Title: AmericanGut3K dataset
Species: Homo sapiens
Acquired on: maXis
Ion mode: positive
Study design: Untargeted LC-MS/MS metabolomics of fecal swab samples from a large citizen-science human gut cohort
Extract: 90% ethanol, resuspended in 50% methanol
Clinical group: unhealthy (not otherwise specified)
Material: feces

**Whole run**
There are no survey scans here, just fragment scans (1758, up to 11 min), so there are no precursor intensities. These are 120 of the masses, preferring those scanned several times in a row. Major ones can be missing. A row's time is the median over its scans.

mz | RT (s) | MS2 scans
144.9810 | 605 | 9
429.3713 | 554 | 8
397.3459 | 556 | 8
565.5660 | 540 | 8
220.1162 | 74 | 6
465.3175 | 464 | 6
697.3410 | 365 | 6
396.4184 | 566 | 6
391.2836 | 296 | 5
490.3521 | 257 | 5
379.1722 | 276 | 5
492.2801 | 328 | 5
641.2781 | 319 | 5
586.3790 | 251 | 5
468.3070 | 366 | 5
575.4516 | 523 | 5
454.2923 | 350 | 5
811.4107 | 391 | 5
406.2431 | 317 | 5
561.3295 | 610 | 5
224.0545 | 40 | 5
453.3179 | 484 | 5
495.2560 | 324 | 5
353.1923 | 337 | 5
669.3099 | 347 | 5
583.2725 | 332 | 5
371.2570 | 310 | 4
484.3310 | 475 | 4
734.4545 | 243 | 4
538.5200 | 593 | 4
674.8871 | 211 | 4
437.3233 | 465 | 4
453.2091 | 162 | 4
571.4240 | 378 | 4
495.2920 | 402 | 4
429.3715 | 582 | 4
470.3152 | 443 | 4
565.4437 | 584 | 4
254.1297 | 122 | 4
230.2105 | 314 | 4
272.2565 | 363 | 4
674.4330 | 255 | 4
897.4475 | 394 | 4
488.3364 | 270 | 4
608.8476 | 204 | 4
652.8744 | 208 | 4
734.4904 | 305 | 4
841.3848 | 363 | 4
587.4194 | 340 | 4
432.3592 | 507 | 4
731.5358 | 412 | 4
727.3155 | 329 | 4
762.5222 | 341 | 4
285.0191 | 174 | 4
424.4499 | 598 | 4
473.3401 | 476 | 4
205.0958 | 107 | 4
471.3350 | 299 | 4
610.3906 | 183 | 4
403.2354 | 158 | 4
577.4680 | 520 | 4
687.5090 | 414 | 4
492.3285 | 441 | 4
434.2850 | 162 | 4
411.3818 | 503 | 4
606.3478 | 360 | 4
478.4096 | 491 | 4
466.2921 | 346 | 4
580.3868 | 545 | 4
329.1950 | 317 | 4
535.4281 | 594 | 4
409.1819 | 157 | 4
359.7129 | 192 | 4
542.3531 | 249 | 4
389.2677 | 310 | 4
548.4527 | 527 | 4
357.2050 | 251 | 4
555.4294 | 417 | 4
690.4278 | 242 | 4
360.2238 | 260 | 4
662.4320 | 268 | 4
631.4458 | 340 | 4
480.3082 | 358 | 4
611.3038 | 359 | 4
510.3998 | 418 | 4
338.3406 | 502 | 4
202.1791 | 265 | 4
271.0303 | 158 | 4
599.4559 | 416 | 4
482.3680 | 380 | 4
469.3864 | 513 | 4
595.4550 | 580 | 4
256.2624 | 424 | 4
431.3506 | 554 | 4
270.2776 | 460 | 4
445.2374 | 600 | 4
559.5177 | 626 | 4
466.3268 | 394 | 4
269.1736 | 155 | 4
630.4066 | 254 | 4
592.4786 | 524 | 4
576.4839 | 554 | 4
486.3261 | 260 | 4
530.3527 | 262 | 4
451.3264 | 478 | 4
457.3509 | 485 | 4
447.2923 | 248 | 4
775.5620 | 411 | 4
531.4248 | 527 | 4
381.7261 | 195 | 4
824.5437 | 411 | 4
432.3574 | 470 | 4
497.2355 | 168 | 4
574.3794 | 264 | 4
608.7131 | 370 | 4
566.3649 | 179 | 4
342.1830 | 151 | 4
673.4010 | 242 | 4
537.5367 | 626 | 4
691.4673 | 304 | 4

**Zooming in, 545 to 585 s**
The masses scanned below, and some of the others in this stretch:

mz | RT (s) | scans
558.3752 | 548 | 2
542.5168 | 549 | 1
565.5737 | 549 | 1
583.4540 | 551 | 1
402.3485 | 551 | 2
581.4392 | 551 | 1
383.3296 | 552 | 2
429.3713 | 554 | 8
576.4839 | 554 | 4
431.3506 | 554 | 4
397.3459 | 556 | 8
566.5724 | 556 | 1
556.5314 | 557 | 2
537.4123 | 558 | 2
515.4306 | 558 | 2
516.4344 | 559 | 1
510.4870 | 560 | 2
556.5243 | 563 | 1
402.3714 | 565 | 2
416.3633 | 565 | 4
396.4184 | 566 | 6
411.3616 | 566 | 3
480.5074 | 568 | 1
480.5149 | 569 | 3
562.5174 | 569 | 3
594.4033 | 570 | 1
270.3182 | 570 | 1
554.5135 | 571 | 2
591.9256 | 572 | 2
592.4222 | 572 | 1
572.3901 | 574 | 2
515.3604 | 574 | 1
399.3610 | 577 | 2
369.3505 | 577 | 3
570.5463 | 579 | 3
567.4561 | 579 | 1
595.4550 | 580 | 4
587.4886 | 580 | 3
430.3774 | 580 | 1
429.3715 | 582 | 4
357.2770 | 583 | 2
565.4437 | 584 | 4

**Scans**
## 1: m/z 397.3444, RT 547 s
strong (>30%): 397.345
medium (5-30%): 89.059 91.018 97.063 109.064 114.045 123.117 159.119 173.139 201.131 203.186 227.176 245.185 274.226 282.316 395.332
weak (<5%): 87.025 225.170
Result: Ion formula C28H45O+; adduct and structure open. This scan alone may not settle the call.

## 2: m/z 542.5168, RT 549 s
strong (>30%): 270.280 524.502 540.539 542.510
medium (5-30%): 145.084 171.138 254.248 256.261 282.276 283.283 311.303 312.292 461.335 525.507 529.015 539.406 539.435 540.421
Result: Ion formula C33H68NO4+; adduct and structure open. This scan alone may not settle the call.

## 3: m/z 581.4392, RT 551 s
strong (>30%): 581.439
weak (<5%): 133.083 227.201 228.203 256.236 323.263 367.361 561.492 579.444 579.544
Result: Ion formula probably C32H62NaO7+.

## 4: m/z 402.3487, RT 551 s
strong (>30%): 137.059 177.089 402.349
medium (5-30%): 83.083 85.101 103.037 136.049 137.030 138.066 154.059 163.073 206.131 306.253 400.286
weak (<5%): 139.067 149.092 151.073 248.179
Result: Small ions: 149.092 C5H13N2O3+, 85.101 C6H13+. No confident formula. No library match.

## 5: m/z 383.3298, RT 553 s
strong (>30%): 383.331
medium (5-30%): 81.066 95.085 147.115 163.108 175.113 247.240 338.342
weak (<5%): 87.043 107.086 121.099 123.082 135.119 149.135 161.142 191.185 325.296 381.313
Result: Ion formula probably C27H43O+.

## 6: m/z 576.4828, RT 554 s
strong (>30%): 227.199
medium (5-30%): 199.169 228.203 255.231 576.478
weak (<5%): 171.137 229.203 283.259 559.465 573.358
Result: Tentatively CCCCCCCCCCCC(=O)OCCOCCOCCOCCOC(=O)CCCCCCCCCCC or a related isomer (C32H62O7, [M+NH4]+). Class: Glycerolipids.
Fragment ions: m/z 199.169 C12H23O2+ | m/z 227.199 C14H27O2+ | m/z 255.231 C16H31O2+ | m/z 576.478 C32H66NO7+ (precursor)

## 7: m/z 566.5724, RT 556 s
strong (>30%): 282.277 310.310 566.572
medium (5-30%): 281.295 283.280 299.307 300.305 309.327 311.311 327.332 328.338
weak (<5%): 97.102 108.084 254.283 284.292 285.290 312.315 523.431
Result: Tentatively N-[2-(hexadecanoylamino)ethyl]octadecanamide, CCCCCCCCCCCCCCCCCC(=O)NCCNC(=O)CCCCCCCCCCCCCCC or a related isomer (C36H72N2O2, [M+H]+). What was isolated is the M+1 isotope of that ion.

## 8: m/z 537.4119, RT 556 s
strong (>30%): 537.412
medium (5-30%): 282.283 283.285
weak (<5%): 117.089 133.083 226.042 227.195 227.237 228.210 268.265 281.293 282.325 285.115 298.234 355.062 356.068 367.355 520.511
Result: Ion formula probably C30H58NaO6+. Another ion of the same compound would help confirm this.

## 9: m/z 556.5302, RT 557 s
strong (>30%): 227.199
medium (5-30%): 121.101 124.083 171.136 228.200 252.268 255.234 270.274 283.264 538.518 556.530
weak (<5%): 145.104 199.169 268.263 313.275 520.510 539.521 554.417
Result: Ion formula C34H70NO4+; adduct and structure open. This scan alone may not settle the call.

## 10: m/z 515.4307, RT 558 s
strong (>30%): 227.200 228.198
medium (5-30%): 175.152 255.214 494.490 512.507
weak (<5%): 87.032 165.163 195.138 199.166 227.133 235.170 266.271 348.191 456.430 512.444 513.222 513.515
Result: Ion formula probably C30H59O6+. This scan alone may not settle the call.
Fragment ions: m/z 195.138 C12H19O2+ | m/z 227.200 C14H27O2+
Structure candidates for C30H58O6 [M+H]+, most likely first: 11% 2-[2-(2-dodecanoyloxyethoxy)ethoxy]ethyl dodecanoate, CCCCCCCCCCCC(=O)OCCOCCOCCOC(=O)CCCCCCCCCCC | 89% other

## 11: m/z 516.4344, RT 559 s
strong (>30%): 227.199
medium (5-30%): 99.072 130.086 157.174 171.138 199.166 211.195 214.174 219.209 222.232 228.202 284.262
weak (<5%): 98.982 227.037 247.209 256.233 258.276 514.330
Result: Ion formula probably C30H59O6+. What was isolated is the M+1 isotope of that ion.

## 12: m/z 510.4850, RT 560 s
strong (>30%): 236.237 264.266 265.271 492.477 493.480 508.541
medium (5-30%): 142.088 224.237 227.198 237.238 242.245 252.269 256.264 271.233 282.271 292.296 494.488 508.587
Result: Probably Cer 32:1;O2, C32H63NO3, as [M+H]+. Much of the strong signal is not assigned to this ion.

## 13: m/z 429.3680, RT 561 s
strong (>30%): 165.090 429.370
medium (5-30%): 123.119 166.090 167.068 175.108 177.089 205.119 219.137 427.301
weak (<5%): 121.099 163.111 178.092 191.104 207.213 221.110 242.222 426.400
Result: Candidate ion formulas, none certain: C24H49N2O4+ 0.30. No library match.

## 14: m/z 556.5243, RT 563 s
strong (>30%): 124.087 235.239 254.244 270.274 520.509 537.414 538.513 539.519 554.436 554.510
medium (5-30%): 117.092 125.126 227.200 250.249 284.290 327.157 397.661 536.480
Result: Precursor loses H2O to 538.513. No confident formula. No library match.

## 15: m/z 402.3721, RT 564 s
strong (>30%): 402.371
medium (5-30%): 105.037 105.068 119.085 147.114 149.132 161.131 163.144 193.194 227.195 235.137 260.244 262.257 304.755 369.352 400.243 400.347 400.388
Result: Ion formula probably C27H48NO+.

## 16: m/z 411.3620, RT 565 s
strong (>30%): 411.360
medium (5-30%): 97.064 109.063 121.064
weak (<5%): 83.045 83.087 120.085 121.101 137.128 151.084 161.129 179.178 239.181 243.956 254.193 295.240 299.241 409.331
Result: Ion formula probably C29H47O+.

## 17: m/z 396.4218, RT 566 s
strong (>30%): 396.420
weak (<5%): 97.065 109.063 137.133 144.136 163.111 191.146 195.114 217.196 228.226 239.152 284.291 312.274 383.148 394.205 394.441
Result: Ion formula probably C26H54NO+. This scan alone may not settle the call.

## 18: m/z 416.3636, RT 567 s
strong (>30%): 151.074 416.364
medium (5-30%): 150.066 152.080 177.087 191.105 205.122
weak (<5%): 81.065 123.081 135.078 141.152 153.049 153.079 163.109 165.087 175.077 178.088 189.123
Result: Small ions: 123.081 C8H11O+. Candidate ion formulas, none certain: C26H46N3O+ 0.19. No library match.

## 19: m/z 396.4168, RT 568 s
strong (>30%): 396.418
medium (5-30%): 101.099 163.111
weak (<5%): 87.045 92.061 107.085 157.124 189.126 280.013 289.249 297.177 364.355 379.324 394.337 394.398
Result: Ion formula probably C26H54NO+. This scan alone may not settle the call.

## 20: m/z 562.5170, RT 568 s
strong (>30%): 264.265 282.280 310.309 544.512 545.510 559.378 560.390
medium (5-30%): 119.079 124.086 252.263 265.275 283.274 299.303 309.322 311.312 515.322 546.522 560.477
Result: Ion formula probably C36H68NO3+. This scan alone may not settle the call.

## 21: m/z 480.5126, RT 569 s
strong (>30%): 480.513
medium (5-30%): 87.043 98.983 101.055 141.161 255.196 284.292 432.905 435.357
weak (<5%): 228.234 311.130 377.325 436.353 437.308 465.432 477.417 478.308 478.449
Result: Ion formula probably C32H66NO+. This scan alone may not settle the call.

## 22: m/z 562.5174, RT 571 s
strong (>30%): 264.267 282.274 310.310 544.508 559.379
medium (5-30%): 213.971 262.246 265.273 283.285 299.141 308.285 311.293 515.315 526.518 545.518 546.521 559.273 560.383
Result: Likely formula C36H67NO3 ([M+H]+, ion C36H68NO3+). Class: Sphingolipids.
Fragment ions: m/z 264.267 C18H34N+ | m/z 310.310 C20H40NO+ | m/z 311.293 C20H39O2+ | m/z 544.508 C36H66NO2+ (loss of H2O) | m/z 545.518 C36H67NO2+•

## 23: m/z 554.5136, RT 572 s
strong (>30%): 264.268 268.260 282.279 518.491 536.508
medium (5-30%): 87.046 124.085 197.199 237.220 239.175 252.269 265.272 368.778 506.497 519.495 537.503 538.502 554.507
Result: Ion formula C34H68NO4+; adduct and structure open. This scan alone may not settle the call.

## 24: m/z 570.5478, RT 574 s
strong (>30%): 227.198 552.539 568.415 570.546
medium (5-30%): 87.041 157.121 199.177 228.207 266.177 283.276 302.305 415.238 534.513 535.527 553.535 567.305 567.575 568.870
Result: Ion formula C35H72NO4+; adduct and structure open. This scan alone may not settle the call.

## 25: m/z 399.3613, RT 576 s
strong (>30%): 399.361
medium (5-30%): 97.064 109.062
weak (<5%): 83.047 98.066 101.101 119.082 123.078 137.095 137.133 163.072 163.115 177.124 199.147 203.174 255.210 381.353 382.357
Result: Likely formula C28H46O ([M+H]+, ion C28H47O+).

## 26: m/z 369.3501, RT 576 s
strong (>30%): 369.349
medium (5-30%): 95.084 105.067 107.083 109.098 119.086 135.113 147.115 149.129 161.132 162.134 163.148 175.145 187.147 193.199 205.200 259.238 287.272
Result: Ion formula C27H45+; adduct and structure open. Much of the strong signal is not assigned to this ion.

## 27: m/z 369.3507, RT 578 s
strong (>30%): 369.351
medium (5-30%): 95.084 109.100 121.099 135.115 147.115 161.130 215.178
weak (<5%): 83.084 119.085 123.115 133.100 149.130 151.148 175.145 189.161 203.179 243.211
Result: Ion formula C27H45+; adduct and structure open. This scan alone may not settle the call.

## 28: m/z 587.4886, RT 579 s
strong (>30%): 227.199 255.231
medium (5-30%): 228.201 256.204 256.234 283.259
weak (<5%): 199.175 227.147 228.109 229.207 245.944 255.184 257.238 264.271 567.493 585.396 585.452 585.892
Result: Ion formula probably C34H67O7+. This scan alone may not settle the call.
Fragment ions: m/z 227.199 C14H27O2+ | m/z 255.231 C16H31O2+

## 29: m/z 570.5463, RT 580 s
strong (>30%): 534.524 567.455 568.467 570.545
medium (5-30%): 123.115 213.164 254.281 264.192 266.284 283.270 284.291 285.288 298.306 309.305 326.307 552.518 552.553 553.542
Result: Ion formula probably C35H72NO4+.

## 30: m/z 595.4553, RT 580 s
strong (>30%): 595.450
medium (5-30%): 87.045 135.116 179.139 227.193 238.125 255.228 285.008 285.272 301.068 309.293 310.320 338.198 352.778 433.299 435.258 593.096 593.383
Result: Small ions: 135.116 C10H15+, 87.045 C4H7O2+. No confident formula. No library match.

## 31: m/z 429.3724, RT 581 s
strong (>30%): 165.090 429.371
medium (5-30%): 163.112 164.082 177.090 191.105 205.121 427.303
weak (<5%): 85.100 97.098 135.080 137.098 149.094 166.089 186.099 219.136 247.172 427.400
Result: Ion formula C29H49O2+; adduct and structure open. This scan alone may not settle the call.
Fragment ions: m/z 85.100 C6H13+ | m/z 135.080 C9H11O+ | m/z 163.112 C11H15O+ | m/z 165.090 C10H13O2+ | m/z 177.090 C11H13O2+ | m/z 191.105 C12H15O2+ | m/z 205.121 C13H17O2+ | m/z 429.371 C29H49O2+ (precursor)
Structure candidates for C29H48O2 [M+H]+, most likely first: 27% C=C(C)CCCC(C)CCCC(C)CCCC1(C)CCc2c(C)c(O)c(C)c(C)c2O1 | 4% Cc1c(C)c2c(c(C)c1O)CCC(C)(CCCC(C)CCCC(C)CCC1CC1C)O2 | 69% other

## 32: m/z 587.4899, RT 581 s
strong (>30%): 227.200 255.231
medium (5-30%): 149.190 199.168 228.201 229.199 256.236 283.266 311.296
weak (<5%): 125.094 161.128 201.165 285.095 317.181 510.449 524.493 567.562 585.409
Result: Ion formula probably C34H67O7+. This scan alone may not settle the call.
Fragment ions: m/z 199.168 C12H23O2+ | m/z 227.200 C14H27O2+ | m/z 255.231 C16H31O2+

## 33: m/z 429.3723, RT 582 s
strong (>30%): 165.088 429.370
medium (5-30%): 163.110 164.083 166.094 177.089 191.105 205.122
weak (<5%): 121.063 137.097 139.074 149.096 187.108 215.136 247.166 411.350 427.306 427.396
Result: Ion formula C29H49O2+; adduct and structure open. This scan alone may not settle the call.

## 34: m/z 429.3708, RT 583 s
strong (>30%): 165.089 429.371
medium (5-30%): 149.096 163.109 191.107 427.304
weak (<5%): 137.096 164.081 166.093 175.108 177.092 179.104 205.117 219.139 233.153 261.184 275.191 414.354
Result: Ion formula C29H49O2+; adduct and structure open. This scan alone may not settle the call.

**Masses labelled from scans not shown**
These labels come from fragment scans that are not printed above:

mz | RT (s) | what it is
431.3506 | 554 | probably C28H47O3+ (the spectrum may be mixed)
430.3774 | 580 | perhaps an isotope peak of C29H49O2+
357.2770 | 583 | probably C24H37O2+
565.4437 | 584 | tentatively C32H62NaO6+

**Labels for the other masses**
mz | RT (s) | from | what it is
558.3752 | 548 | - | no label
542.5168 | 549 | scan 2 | probably C33H68NO4+
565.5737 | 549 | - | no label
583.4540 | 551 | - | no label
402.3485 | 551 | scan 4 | no label
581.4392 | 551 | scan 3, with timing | probably [M+Na]+ of the molecule that gives 576.4839 (C32H62O7), usually a lab contaminant
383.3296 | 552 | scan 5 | tentatively C27H43O+
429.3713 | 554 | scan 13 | no label
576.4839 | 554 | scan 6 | tentatively CCCCCCCCCCCC(=O)OCCOCCOCCOCCOC(=O)CCCCCCCCCCC or an isomer, C32H62O7 [M+NH4]+, usually a lab contaminant
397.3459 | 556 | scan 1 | probably C28H45O+
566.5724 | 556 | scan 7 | perhaps an isotope peak of C36H73N2O2+
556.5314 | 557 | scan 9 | probably C34H70NO4+
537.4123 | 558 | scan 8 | tentatively C30H58NaO6+
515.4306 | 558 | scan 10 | tentatively C30H59O6+
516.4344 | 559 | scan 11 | perhaps an isotope peak of C30H59O6+
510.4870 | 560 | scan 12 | likely Cer 32:1;O2, C32H63NO3 [M+H]+ (the spectrum may be mixed)
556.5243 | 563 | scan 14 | no label
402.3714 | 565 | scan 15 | tentatively C27H48NO+
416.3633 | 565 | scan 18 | no label
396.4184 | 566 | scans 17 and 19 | tentatively C26H54NO+
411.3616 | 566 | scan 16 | tentatively C29H47O+
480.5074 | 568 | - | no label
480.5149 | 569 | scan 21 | tentatively C32H66NO+
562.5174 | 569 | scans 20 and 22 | probably C36H67NO3 [M+H]+
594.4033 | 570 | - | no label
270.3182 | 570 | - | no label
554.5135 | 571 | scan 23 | probably C34H68NO4+
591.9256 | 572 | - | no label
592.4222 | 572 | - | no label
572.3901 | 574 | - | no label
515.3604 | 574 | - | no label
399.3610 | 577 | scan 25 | probably C28H46O [M+H]+
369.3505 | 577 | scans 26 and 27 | probably C27H45+ (the spectrum may be mixed)
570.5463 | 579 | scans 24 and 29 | probably C35H72NO4+
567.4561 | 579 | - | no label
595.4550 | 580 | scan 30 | no label
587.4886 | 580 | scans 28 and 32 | tentatively C34H67O7+
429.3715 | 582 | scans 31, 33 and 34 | probably C29H49O2+

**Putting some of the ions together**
- At 554 s, 2 masses probably come from one molecule, tentatively CCCCCCCCCCCC(=O)OCCOCCOCCOCCOC(=O)CCCCCCCCCCC or an isomer (C32H62O7), usually a lab contaminant: 576.4839 [M+NH4]+ and 581.4392 [M+Na]+.